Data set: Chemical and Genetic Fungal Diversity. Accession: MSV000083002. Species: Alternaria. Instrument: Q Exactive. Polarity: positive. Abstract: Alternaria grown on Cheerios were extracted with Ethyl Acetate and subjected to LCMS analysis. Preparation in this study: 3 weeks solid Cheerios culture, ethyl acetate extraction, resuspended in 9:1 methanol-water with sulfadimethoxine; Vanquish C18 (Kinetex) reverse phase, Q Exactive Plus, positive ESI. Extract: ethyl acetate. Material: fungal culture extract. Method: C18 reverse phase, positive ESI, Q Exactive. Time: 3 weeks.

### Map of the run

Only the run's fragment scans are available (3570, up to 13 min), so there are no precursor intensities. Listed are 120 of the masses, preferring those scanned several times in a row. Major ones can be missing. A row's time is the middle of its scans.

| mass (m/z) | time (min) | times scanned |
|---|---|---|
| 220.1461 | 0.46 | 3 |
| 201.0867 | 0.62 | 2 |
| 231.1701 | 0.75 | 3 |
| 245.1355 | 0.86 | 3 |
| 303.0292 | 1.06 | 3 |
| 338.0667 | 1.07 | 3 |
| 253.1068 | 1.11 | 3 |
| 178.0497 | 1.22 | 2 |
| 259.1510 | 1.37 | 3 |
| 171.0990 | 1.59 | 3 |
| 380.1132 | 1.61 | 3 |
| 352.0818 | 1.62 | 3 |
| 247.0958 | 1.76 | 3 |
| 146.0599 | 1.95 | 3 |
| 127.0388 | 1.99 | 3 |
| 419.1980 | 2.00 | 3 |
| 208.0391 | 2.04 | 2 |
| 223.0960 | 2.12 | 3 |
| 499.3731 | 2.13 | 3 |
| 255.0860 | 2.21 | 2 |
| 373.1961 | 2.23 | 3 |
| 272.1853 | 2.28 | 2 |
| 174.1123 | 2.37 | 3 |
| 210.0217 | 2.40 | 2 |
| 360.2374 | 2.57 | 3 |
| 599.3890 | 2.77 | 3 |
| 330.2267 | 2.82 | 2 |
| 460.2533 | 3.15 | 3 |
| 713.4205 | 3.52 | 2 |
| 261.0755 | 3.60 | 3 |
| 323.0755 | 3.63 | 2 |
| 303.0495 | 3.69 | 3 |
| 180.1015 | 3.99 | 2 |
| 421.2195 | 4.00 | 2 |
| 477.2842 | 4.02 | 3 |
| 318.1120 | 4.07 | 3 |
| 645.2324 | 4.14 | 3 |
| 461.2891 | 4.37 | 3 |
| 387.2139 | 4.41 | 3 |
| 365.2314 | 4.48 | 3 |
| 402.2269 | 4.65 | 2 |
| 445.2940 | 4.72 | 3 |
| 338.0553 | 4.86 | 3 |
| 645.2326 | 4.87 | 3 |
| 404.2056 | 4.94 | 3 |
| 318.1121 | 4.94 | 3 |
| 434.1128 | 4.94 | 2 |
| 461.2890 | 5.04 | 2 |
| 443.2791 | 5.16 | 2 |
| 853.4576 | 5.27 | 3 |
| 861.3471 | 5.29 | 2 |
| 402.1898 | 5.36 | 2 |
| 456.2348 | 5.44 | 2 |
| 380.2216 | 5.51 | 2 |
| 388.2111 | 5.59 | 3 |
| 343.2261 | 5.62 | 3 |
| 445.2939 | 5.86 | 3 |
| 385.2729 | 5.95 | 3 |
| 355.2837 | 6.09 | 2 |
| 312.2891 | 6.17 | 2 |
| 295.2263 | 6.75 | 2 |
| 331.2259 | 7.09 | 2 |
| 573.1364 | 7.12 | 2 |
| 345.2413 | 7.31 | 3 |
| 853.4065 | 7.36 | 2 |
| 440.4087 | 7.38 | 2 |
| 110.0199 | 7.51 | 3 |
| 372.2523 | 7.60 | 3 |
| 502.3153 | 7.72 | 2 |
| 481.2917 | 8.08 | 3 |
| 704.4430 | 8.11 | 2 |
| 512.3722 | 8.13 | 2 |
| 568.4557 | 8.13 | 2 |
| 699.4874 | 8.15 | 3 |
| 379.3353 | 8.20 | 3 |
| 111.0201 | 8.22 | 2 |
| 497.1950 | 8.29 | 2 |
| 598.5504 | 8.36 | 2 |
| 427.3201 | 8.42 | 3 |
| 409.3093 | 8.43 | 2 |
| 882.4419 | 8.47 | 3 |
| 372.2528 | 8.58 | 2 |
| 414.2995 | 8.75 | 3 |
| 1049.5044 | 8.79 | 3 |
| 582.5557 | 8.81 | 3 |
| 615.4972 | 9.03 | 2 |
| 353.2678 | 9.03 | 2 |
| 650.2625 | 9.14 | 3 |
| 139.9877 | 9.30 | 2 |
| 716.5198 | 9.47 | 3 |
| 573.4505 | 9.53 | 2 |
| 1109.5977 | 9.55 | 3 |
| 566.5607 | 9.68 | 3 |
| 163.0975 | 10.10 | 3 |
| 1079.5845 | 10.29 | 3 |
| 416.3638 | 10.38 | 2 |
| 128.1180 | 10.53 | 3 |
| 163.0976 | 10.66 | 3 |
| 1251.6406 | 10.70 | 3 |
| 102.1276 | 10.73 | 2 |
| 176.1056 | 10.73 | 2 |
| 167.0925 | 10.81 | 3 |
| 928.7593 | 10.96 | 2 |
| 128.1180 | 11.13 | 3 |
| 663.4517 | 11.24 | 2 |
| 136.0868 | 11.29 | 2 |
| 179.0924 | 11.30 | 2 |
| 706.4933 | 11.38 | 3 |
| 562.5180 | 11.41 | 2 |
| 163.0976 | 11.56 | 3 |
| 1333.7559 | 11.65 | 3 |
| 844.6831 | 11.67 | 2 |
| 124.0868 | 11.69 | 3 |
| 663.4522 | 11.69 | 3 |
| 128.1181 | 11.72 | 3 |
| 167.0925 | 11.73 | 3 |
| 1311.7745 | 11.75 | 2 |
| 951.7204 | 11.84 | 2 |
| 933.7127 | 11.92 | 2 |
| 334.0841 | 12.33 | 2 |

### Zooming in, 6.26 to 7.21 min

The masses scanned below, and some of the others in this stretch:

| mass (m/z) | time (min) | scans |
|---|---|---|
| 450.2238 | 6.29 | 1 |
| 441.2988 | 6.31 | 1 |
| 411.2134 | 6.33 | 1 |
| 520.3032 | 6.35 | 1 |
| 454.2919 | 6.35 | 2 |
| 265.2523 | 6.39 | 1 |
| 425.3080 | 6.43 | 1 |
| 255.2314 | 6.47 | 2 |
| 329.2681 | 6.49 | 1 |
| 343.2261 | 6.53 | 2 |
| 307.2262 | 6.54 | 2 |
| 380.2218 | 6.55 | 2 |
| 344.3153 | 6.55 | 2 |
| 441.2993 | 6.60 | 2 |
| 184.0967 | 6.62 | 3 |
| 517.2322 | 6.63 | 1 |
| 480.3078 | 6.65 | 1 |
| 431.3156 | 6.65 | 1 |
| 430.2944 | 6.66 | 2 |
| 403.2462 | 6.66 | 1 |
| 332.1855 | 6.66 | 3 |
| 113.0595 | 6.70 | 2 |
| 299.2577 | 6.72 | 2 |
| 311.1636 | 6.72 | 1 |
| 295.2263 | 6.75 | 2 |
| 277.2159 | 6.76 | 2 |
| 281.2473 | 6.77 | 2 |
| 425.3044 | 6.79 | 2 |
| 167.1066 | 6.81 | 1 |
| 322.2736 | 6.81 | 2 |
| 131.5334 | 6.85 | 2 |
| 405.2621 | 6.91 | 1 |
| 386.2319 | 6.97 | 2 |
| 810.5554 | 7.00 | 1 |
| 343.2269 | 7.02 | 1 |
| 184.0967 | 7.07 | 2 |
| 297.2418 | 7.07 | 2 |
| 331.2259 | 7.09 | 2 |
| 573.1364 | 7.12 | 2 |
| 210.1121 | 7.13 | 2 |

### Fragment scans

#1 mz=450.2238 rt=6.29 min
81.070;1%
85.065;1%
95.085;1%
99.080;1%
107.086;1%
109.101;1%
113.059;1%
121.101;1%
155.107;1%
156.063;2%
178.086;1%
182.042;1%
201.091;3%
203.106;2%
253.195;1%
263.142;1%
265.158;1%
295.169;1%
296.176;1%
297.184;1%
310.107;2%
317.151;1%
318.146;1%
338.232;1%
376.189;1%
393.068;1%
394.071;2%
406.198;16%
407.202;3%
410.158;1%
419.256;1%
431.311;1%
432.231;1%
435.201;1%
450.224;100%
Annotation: By mass alone: 113.059 C6H9O2+, 109.101 C8H13+, 95.085 C7H11+, 85.065 C5H9O+, 81.070 C6H9+. No formula scored well. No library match.

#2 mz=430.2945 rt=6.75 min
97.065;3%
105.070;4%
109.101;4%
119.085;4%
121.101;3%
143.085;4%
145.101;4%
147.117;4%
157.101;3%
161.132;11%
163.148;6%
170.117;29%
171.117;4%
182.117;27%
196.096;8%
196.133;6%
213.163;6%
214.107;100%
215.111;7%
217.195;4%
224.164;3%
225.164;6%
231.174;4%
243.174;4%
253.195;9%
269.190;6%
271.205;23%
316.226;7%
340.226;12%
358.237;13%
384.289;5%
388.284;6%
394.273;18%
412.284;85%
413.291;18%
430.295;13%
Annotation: C26H39NO4, [M+H]+, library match (level 2). SMILES CCC(C)c1c(O)c(C(=O)C2C3C(C)CC(C)CC3C=CC2C2(C)OC2C)c(O)n1C.
Peak assignments:
  m/z 97.065 C6H9O+
  m/z 105.070 C8H9+
  m/z 109.101 C8H13+
  m/z 119.085 C9H11+
  m/z 121.101 C9H13+
  m/z 143.085 C11H11+
  m/z 145.101 C11H13+
  m/z 147.117 C11H15+
  m/z 161.132 C12H17+
  m/z 163.148 C12H19+
  m/z 170.117 C9H16NO2+ (piece *c1c(O)c(C(C)CC)n(C)c1O)
  m/z 171.117 C13H15+
  m/z 182.117 C10H16NO2+
  m/z 196.096 C10H14NO3+ (piece *C(=O)c1c(O)c(C(C)CC)n(C)c1O)
  m/z 196.133 C11H18NO2+
  m/z 213.163 C16H21+
  m/z 214.107 C10H16NO4+
  m/z 217.195 C16H25+
  m/z 224.164 C13H22NO2+
  m/z 225.164 C17H21+
  m/z 231.174 C16H23O+
  m/z 243.174 C17H23O+
  m/z 316.226 C20H30NO2+
  m/z 340.226 C22H30NO2+ loss of C4H10O2
  m/z 358.237 C22H32NO3+ (piece *C1C=CC2CC(C)CC(C)C2C1C(=O)c1c(O)c(C(C)CC)n(C)c1O)
  m/z 384.289 C25H38NO2+ loss of CH2O2
  m/z 388.284 C24H38NO3+ loss of C2H2O
  m/z 394.273 C26H36NO2+ loss of 2 H2O
  m/z 412.284 C26H38NO3+ loss of H2O
  m/z 430.295 precursor

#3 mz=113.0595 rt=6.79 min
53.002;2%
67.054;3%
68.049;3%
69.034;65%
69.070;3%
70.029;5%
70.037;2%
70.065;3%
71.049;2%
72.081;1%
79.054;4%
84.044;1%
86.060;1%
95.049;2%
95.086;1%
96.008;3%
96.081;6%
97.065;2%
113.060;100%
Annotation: The ion is C6H9O2+.
Peak assignments:
  m/z 67.054 C5H7+ loss of CH2O2
  m/z 69.034 C4H5O+ loss of C2H4O
  m/z 69.070 C5H9+ loss of CO2
  m/z 113.060 precursor
Ranked candidates for C6H10O3 [M+H-H2O]+:
  (Hydroxyethyl)methacrylate, C=C(C)C(=O)OCCO 0.39
  other 0.61

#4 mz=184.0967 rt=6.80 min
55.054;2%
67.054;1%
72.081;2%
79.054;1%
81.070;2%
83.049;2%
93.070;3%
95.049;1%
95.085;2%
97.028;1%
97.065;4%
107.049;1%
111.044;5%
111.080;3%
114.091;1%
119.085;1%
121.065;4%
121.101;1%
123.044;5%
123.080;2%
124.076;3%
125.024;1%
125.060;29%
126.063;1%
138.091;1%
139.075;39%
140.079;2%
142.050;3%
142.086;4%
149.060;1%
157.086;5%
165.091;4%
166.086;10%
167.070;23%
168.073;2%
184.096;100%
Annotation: Likely formula C9H13NO3 ([M+H]+, ion C9H14NO3+).
Peak assignments:
  m/z 55.054 C4H7+
  m/z 72.081 C4H10N+
  m/z 83.049 C5H7O+
  m/z 93.070 C7H9+ loss of C2H5NO3
  m/z 97.065 C6H9O+ loss of C3H5NO2
  m/z 111.044 C6H7O2+ loss of C3H7NO
  m/z 111.080 C7H11O+ loss of C2H3NO2
  m/z 121.065 C8H9O+ loss of CH5NO2
  m/z 123.044 C7H7O2+ loss of C2H7NO
  m/z 123.080 C8H11O+ loss of CH3NO2
  m/z 124.076 C7H10NO+ loss of C2H4O2
  m/z 125.060 C7H9O2+ loss of C2H5NO
  m/z 139.075 C8H11O2+ loss of CH3NO
  m/z 142.050 C6H8NO3+ loss of C3H6
  m/z 142.086 C7H12NO2+ loss of C2H2O
  m/z 157.086 C8H13O3+ loss of HCN
  m/z 166.086 C9H12NO2+ loss of H2O
  m/z 167.070 C9H11O3+ loss of NH3
  m/z 184.096 precursor
Ranked candidates for C9H13NO3 [M+H]+:
  3-Aipta, CC(=O)C1=C(O)C(C(C)C)NC1=O 0.15
  other 0.85

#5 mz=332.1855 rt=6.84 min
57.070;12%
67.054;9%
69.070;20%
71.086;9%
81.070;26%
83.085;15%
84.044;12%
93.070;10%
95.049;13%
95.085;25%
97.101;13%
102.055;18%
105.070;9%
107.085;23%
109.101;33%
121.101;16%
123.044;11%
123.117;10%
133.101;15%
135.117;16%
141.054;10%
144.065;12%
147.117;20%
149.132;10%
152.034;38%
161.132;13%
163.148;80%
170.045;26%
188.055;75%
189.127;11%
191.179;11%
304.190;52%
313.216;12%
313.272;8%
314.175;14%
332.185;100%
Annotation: The ion is C19H26NO4+.
Peak assignments:
  m/z 57.070 C4H9+
  m/z 67.054 C5H7+
  m/z 69.070 C5H9+
  m/z 71.086 C5H11+
  m/z 81.070 C6H9+
  m/z 83.085 C6H11+
  m/z 84.044 C4H6NO+
  m/z 93.070 C7H9+
  m/z 95.049 C6H7O+
  m/z 95.085 C7H11+
  m/z 97.101 C7H13+
  m/z 102.055 C4H8NO2+
  m/z 105.070 C8H9+
  m/z 107.085 C8H11+
  m/z 109.101 C8H13+
  m/z 121.101 C9H13+
  m/z 123.044 C7H7O2+
  m/z 123.117 C9H15+
  m/z 133.101 C10H13+
  m/z 135.117 C10H15+
  m/z 141.054 C7H9O3+
  m/z 144.065 C6H10NO3+
  m/z 147.117 C11H15+
  m/z 149.132 C11H17+
  m/z 152.034 C7H6NO3+
  m/z 161.132 C12H17+
  m/z 163.148 C12H19+
  m/z 170.045 C7H8NO4+
  m/z 189.127 C13H17O+
  m/z 191.179 C14H23+
  m/z 304.190 C18H26NO3+ loss of CO
  m/z 314.175 C19H24NO3+ loss of H2O
  m/z 332.185 precursor

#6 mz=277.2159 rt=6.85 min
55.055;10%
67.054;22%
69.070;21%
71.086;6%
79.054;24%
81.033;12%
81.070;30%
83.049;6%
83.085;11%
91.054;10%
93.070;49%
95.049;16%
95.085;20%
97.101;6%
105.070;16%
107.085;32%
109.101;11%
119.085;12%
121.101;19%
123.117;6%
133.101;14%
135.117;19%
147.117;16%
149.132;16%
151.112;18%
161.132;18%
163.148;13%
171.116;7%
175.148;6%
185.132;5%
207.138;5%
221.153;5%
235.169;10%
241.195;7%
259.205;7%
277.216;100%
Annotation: The ion is C18H29O2+.
Peak assignments:
  m/z 55.055 C4H7+
  m/z 67.054 C5H7+
  m/z 69.070 C5H9+
  m/z 71.086 C5H11+
  m/z 79.054 C6H7+
  m/z 81.033 C5H5O+
  m/z 81.070 C6H9+
  m/z 83.049 C5H7O+
  m/z 83.085 C6H11+
  m/z 91.054 C7H7+
  m/z 93.070 C7H9+
  m/z 95.049 C6H7O+
  m/z 95.085 C7H11+
  m/z 97.101 C7H13+
  m/z 105.070 C8H9+
  m/z 107.085 C8H11+
  m/z 109.101 C8H13+
  m/z 119.085 C9H11+
  m/z 121.101 C9H13+
  m/z 123.117 C9H15+
  m/z 133.101 C10H13+
  m/z 135.117 C10H15+
  m/z 147.117 C11H15+
  m/z 149.132 C11H17+
  m/z 151.112 C10H15O+
  m/z 161.132 C12H17+
  m/z 163.148 C12H19+
  m/z 175.148 C13H19+
  m/z 207.138 C13H19O2+ loss of C5H10
  m/z 221.153 C14H21O2+ loss of C4H8
  m/z 235.169 C15H23O2+ loss of C3H6
  m/z 241.195 C18H25+ loss of 2 H2O
  m/z 259.205 C18H27O+ loss of H2O
  m/z 277.216 precursor

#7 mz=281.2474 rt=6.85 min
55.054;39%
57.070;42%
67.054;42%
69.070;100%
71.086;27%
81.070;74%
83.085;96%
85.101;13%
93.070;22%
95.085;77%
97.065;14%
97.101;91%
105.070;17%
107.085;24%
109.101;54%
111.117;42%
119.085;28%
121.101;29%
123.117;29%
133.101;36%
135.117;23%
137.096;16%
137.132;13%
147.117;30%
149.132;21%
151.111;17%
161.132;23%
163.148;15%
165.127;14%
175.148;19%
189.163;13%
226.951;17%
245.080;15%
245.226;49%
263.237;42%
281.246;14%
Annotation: The ion is C18H33O2+.
Peak assignments:
  m/z 55.054 C4H7+
  m/z 57.070 C4H9+
  m/z 67.054 C5H7+
  m/z 69.070 C5H9+
  m/z 71.086 C5H11+
  m/z 81.070 C6H9+
  m/z 83.085 C6H11+
  m/z 85.101 C6H13+
  m/z 93.070 C7H9+
  m/z 95.085 C7H11+
  m/z 97.065 C6H9O+
  m/z 97.101 C7H13+
  m/z 105.070 C8H9+
  m/z 107.085 C8H11+
  m/z 109.101 C8H13+
  m/z 111.117 C8H15+
  m/z 119.085 C9H11+
  m/z 121.101 C9H13+
  m/z 123.117 C9H15+
  m/z 133.101 C10H13+
  m/z 135.117 C10H15+
  m/z 137.096 C9H13O+
  m/z 137.132 C10H17+
  m/z 147.117 C11H15+
  m/z 149.132 C11H17+
  m/z 151.111 C10H15O+
  m/z 163.148 C12H19+
  m/z 165.127 C11H17O+
  m/z 245.226 C18H29+ loss of 2 H2O
  m/z 263.237 C18H31O+ loss of H2O
  m/z 281.246 precursor

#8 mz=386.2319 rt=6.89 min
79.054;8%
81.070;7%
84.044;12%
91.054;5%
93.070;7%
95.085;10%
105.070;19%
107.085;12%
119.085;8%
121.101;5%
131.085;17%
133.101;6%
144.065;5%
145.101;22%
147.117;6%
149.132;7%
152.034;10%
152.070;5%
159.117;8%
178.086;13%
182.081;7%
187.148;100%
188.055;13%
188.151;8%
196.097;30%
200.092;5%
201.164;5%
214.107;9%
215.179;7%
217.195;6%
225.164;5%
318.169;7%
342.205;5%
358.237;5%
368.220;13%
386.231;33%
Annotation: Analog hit: a known compound | CC=CC=CC1C=CC2CC(C)CCC2C1(C)C(=O)c1c(O)[nH]c(C(C)O)c1O | [M+H]+ | delta -14.0157 | -CH2. Ion C23H32NO4+, neutral C23H31NO4. Likely change: one CH2 fewer (demethylated form or lower homolog). Treat the relationship as a lead only.
Peak assignments:
  m/z 79.054 C6H7+
  m/z 81.070 C6H9+
  m/z 84.044 C4H6NO+
  m/z 91.054 C7H7+
  m/z 93.070 C7H9+
  m/z 95.085 C7H11+
  m/z 105.070 C8H9+
  m/z 107.085 C8H11+
  m/z 119.085 C9H11+
  m/z 121.101 C9H13+
  m/z 131.085 C10H11+
  m/z 133.101 C10H13+
  m/z 145.101 C11H13+
  m/z 147.117 C11H15+
  m/z 149.132 C11H17+
  m/z 152.034 C7H6NO3+
  m/z 152.070 C8H10NO2+
  m/z 159.117 C12H15+
  m/z 178.086 C10H12NO2+
  m/z 182.081 C9H12NO3+
  m/z 187.148 C14H19+
  m/z 196.097 C10H14NO3+
  m/z 200.092 C9H14NO4+
  m/z 201.164 C15H21+
  m/z 318.169 C18H24NO4+ loss of C5H8
  m/z 368.220 C23H30NO3+ loss of H2O
  m/z 386.231 precursor

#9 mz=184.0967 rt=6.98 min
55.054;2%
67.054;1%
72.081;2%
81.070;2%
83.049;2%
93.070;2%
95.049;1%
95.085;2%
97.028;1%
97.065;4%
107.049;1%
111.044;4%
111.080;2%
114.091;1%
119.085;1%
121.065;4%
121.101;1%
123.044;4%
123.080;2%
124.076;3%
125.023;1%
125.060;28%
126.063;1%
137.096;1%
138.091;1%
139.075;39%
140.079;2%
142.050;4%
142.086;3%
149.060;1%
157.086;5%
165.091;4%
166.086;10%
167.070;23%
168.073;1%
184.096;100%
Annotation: Likely formula C9H13NO3 ([M+H]+, ion C9H14NO3+).
Peak assignments:
  m/z 72.081 C4H10N+
  m/z 81.070 C6H9+
  m/z 83.049 C5H7O+
  m/z 93.070 C7H9+ loss of C2H5NO3
  m/z 97.065 C6H9O+ loss of C3H5NO2
  m/z 111.044 C6H7O2+ loss of C3H7NO
  m/z 111.080 C7H11O+ loss of C2H3NO2
  m/z 121.065 C8H9O+ loss of CH5NO2
  m/z 123.044 C7H7O2+ loss of C2H7NO
  m/z 123.080 C8H11O+ loss of CH3NO2
  m/z 124.076 C7H10NO+ loss of C2H4O2
  m/z 125.060 C7H9O2+ loss of C2H5NO
  m/z 139.075 C8H11O2+ loss of CH3NO
  m/z 142.050 C6H8NO3+ loss of C3H6
  m/z 142.086 C7H12NO2+ loss of C2H2O
  m/z 157.086 C8H13O3+ loss of HCN
  m/z 166.086 C9H12NO2+ loss of H2O
  m/z 167.070 C9H11O3+ loss of NH3
  m/z 184.096 precursor
Ranked candidates for C9H13NO3 [M+H]+:
  3-Aipta, CC(=O)C1=C(O)C(C(C)C)NC1=O 0.15
  other 0.85

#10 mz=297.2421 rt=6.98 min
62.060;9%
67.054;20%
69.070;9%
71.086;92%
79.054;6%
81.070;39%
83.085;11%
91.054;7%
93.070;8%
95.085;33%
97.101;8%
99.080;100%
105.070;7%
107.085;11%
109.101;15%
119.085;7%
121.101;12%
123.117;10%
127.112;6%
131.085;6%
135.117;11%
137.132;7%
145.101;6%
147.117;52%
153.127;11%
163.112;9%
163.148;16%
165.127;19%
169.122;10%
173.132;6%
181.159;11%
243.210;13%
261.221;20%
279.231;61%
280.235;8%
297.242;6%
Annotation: The ion is C18H33O3+.
Peak assignments:
  m/z 67.054 C5H7+
  m/z 69.070 C5H9+
  m/z 71.086 C5H11+
  m/z 79.054 C6H7+
  m/z 81.070 C6H9+
  m/z 83.085 C6H11+
  m/z 91.054 C7H7+
  m/z 93.070 C7H9+
  m/z 95.085 C7H11+
  m/z 97.101 C7H13+
  m/z 99.080 C6H11O+
  m/z 105.070 C8H9+
  m/z 107.085 C8H11+
  m/z 109.101 C8H13+
  m/z 119.085 C9H11+
  m/z 121.101 C9H13+
  m/z 123.117 C9H15+
  m/z 127.112 C8H15O+
  m/z 131.085 C10H11+
  m/z 135.117 C10H15+
  m/z 137.132 C10H17+
  m/z 145.101 C11H13+
  m/z 147.117 C11H15+
  m/z 153.127 C10H17O+
  m/z 163.112 C11H15O+
  m/z 163.148 C12H19+
  m/z 165.127 C11H17O+
  m/z 169.122 C10H17O2+
  m/z 181.159 C12H21O+
  m/z 243.210 C18H27+ loss of 3 H2O
  m/z 261.221 C18H29O+ loss of 2 H2O
  m/z 279.231 C18H31O2+ loss of H2O
  m/z 297.242 precursor

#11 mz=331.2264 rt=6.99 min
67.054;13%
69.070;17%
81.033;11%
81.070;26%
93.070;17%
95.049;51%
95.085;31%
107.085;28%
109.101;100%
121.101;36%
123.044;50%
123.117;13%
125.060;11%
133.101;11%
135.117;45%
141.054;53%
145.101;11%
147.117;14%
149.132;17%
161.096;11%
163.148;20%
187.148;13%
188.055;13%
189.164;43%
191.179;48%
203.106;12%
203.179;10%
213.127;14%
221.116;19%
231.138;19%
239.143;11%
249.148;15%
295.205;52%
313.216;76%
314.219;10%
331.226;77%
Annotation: The ion is C21H31O3+.
Peak assignments:
  m/z 67.054 C5H7+
  m/z 69.070 C5H9+
  m/z 81.033 C5H5O+
  m/z 81.070 C6H9+
  m/z 93.070 C7H9+
  m/z 95.049 C6H7O+
  m/z 95.085 C7H11+
  m/z 107.085 C8H11+
  m/z 109.101 C8H13+
  m/z 121.101 C9H13+
  m/z 123.044 C7H7O2+
  m/z 123.117 C9H15+
  m/z 125.060 C7H9O2+
  m/z 133.101 C10H13+
  m/z 135.117 C10H15+
  m/z 141.054 C7H9O3+
  m/z 145.101 C11H13+
  m/z 147.117 C11H15+
  m/z 149.132 C11H17+
  m/z 161.096 C11H13O+
  m/z 163.148 C12H19+
  m/z 187.148 C14H19+
  m/z 189.164 C14H21+
  m/z 191.179 C14H23+
  m/z 203.106 C13H15O2+
  m/z 203.179 C15H23+
  m/z 213.127 C15H17O+
  m/z 221.116 C13H17O3+
  m/z 231.138 C15H19O2+
  m/z 249.148 C15H21O3+ loss of C6H10
  m/z 295.205 C21H27O+ loss of 2 H2O
  m/z 313.216 C21H29O2+ loss of H2O
  m/z 331.226 precursor

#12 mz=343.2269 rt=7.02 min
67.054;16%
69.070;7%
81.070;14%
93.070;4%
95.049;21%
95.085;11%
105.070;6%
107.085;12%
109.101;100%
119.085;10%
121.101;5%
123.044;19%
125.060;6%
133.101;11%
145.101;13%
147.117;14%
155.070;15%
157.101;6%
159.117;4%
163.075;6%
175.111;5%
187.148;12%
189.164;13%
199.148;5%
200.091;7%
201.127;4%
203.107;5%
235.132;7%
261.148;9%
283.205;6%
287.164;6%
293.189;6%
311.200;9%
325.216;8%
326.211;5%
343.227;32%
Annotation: The ion is C22H31O3+.
Peak assignments:
  m/z 67.054 C5H7+
  m/z 69.070 C5H9+
  m/z 81.070 C6H9+
  m/z 93.070 C7H9+
  m/z 95.049 C6H7O+
  m/z 95.085 C7H11+
  m/z 105.070 C8H9+
  m/z 107.085 C8H11+
  m/z 109.101 C8H13+
  m/z 119.085 C9H11+
  m/z 121.101 C9H13+
  m/z 123.044 C7H7O2+
  m/z 125.060 C7H9O2+
  m/z 133.101 C10H13+
  m/z 145.101 C11H13+
  m/z 147.117 C11H15+
  m/z 155.070 C8H11O3+
  m/z 157.101 C12H13+
  m/z 159.117 C12H15+
  m/z 163.075 C10H11O2+
  m/z 175.111 C12H15O+
  m/z 187.148 C14H19+
  m/z 189.164 C14H21+
  m/z 199.148 C15H19+
  m/z 201.127 C14H17O+
  m/z 203.107 C13H15O2+
  m/z 235.132 C14H19O3+
  m/z 261.148 C16H21O3+ loss of C6H10
  m/z 283.205 C20H27O+ loss of C2H4O2
  m/z 287.164 C18H23O3+ loss of C4H8
  m/z 293.189 C21H25O+
  m/z 311.200 C21H27O2+ loss of CH4O
  m/z 325.216 C22H29O2+ loss of H2O
  m/z 343.227 precursor

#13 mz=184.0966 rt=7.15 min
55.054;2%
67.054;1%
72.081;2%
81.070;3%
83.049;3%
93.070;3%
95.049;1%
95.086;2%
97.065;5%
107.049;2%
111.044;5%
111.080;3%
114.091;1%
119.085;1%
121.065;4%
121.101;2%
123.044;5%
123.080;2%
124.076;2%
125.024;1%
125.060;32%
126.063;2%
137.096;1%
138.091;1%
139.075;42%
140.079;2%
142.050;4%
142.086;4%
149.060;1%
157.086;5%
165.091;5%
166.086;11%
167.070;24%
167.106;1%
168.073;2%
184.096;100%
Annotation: Likely formula C9H13NO3 ([M+H]+, ion C9H14NO3+).
Peak assignments:
  m/z 55.054 C4H7+
  m/z 72.081 C4H10N+
  m/z 81.070 C6H9+
  m/z 83.049 C5H7O+
  m/z 93.070 C7H9+ loss of C2H5NO3
  m/z 95.086 C7H11+ loss of C2H3NO3
  m/z 97.065 C6H9O+ loss of C3H5NO2
  m/z 111.044 C6H7O2+ loss of C3H7NO
  m/z 111.080 C7H11O+ loss of C2H3NO2
  m/z 121.065 C8H9O+ loss of CH5NO2
  m/z 123.044 C7H7O2+ loss of C2H7NO
  m/z 123.080 C8H11O+ loss of CH3NO2
  m/z 124.076 C7H10NO+ loss of C2H4O2
  m/z 125.060 C7H9O2+ loss of C2H5NO
  m/z 139.075 C8H11O2+ loss of CH3NO
  m/z 142.050 C6H8NO3+ loss of C3H6
  m/z 142.086 C7H12NO2+ loss of C2H2O
  m/z 157.086 C8H13O3+ loss of HCN
  m/z 166.086 C9H12NO2+ loss of H2O
  m/z 167.070 C9H11O3+ loss of NH3
  m/z 184.096 precursor
Ranked candidates for C9H13NO3 [M+H]+:
  3-Aipta, CC(=O)C1=C(O)C(C(C)C)NC1=O 0.15
  other 0.85

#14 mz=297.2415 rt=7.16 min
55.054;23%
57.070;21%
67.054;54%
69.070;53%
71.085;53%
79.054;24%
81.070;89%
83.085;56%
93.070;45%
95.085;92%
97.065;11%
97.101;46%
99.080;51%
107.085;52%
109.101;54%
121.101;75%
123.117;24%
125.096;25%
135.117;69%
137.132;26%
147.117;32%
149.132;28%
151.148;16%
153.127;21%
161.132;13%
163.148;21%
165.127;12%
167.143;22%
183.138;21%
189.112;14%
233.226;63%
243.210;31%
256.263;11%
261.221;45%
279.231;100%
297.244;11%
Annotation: The ion is C18H33O3+.
Peak assignments:
  m/z 55.054 C4H7+
  m/z 57.070 C4H9+
  m/z 67.054 C5H7+
  m/z 69.070 C5H9+
  m/z 71.085 C5H11+
  m/z 79.054 C6H7+
  m/z 81.070 C6H9+
  m/z 83.085 C6H11+
  m/z 93.070 C7H9+
  m/z 95.085 C7H11+
  m/z 97.065 C6H9O+
  m/z 97.101 C7H13+
  m/z 99.080 C6H11O+
  m/z 107.085 C8H11+
  m/z 109.101 C8H13+
  m/z 121.101 C9H13+
  m/z 123.117 C9H15+
  m/z 125.096 C8H13O+
  m/z 135.117 C10H15+
  m/z 137.132 C10H17+
  m/z 147.117 C11H15+
  m/z 149.132 C11H17+
  m/z 151.148 C11H19+
  m/z 153.127 C10H17O+
  m/z 161.132 C12H17+
  m/z 163.148 C12H19+
  m/z 165.127 C11H17O+
  m/z 167.143 C11H19O+
  m/z 183.138 C11H19O2+
  m/z 233.226 C17H29+ loss of CH2O2 + H2O
  m/z 243.210 C18H27+ loss of 3 H2O
  m/z 261.221 C18H29O+ loss of 2 H2O
  m/z 279.231 C18H31O2+ loss of H2O
  m/z 297.244 precursor

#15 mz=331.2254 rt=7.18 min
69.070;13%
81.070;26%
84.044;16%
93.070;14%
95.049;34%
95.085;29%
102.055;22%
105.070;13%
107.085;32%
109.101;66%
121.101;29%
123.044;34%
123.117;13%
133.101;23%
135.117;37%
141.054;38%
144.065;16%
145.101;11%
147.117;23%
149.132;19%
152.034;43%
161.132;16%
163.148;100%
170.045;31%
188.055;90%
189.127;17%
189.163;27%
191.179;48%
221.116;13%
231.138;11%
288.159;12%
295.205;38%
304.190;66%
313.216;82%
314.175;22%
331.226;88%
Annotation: The ion is C21H31O3+.
Peak assignments:
  m/z 69.070 C5H9+
  m/z 81.070 C6H9+
  m/z 93.070 C7H9+
  m/z 95.049 C6H7O+
  m/z 95.085 C7H11+
  m/z 105.070 C8H9+
  m/z 107.085 C8H11+
  m/z 109.101 C8H13+
  m/z 121.101 C9H13+
  m/z 123.044 C7H7O2+
  m/z 123.117 C9H15+
  m/z 133.101 C10H13+
  m/z 135.117 C10H15+
  m/z 141.054 C7H9O3+
  m/z 145.101 C11H13+
  m/z 147.117 C11H15+
  m/z 149.132 C11H17+
  m/z 161.132 C12H17+
  m/z 163.148 C12H19+
  m/z 189.127 C13H17O+
  m/z 189.163 C14H21+
  m/z 191.179 C14H23+
  m/z 221.116 C13H17O3+
  m/z 231.138 C15H19O2+
  m/z 295.205 C21H27O+ loss of 2 H2O
  m/z 313.216 C21H29O2+ loss of H2O
  m/z 331.226 precursor

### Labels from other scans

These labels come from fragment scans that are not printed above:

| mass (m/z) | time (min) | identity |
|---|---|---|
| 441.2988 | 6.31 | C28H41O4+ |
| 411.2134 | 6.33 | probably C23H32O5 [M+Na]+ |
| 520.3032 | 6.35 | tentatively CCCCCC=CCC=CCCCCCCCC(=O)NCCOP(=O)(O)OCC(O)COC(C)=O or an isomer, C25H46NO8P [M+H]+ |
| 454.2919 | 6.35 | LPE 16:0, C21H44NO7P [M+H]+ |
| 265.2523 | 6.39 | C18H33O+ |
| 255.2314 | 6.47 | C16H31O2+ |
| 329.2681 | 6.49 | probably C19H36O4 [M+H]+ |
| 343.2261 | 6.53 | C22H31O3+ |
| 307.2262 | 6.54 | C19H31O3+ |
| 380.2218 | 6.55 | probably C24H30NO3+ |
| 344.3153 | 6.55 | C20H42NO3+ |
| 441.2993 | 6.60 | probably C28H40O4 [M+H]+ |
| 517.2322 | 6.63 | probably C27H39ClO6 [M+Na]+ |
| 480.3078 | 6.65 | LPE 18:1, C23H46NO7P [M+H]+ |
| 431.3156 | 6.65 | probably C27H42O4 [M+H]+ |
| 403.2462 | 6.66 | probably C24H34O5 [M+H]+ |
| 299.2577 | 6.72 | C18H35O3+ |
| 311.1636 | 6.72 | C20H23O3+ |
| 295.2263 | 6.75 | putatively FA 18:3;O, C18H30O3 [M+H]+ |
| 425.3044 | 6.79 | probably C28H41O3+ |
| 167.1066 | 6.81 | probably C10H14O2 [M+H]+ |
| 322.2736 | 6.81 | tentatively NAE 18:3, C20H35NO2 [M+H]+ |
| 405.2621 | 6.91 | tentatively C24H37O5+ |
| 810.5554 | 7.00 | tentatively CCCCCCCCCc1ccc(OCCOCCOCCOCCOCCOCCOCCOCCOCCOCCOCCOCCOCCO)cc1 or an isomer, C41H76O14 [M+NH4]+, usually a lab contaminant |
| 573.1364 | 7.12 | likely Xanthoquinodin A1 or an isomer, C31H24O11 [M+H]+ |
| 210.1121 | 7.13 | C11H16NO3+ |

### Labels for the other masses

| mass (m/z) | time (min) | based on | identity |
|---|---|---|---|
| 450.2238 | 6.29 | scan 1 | unlabelled |
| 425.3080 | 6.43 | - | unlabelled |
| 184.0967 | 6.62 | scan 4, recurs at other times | probably C9H13NO3 [M+H]+ (perhaps background, or a peak's tail) |
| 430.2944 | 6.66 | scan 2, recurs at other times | putatively CCC(C)c1c(O)c(C(=O)C2C3C(C)CC(C)CC3C=CC2C2(C)OC2C)c(O)n1C, C26H39NO4 [M+H]+ (perhaps background, or a peak's tail) |
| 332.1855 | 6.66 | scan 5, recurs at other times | C19H26NO4+ (perhaps background, or a peak's tail) |
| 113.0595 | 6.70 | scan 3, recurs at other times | C6H9O2+ (perhaps background, or a peak's tail) |
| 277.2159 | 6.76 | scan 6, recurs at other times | C18H29O2+ (perhaps background, or a peak's tail) |
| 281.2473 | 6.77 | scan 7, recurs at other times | C18H33O2+ (perhaps background, or a peak's tail) |
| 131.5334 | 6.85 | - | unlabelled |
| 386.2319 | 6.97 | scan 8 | probably C23H31NO4 [M+H]+ |
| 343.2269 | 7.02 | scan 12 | C22H31O3+ |
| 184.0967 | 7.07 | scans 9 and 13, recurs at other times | probably C9H13NO3 [M+H]+ (perhaps background, or a peak's tail) |
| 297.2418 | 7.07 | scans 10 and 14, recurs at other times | C18H33O3+ (perhaps background, or a peak's tail) |
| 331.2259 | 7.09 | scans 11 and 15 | C21H31O3+ |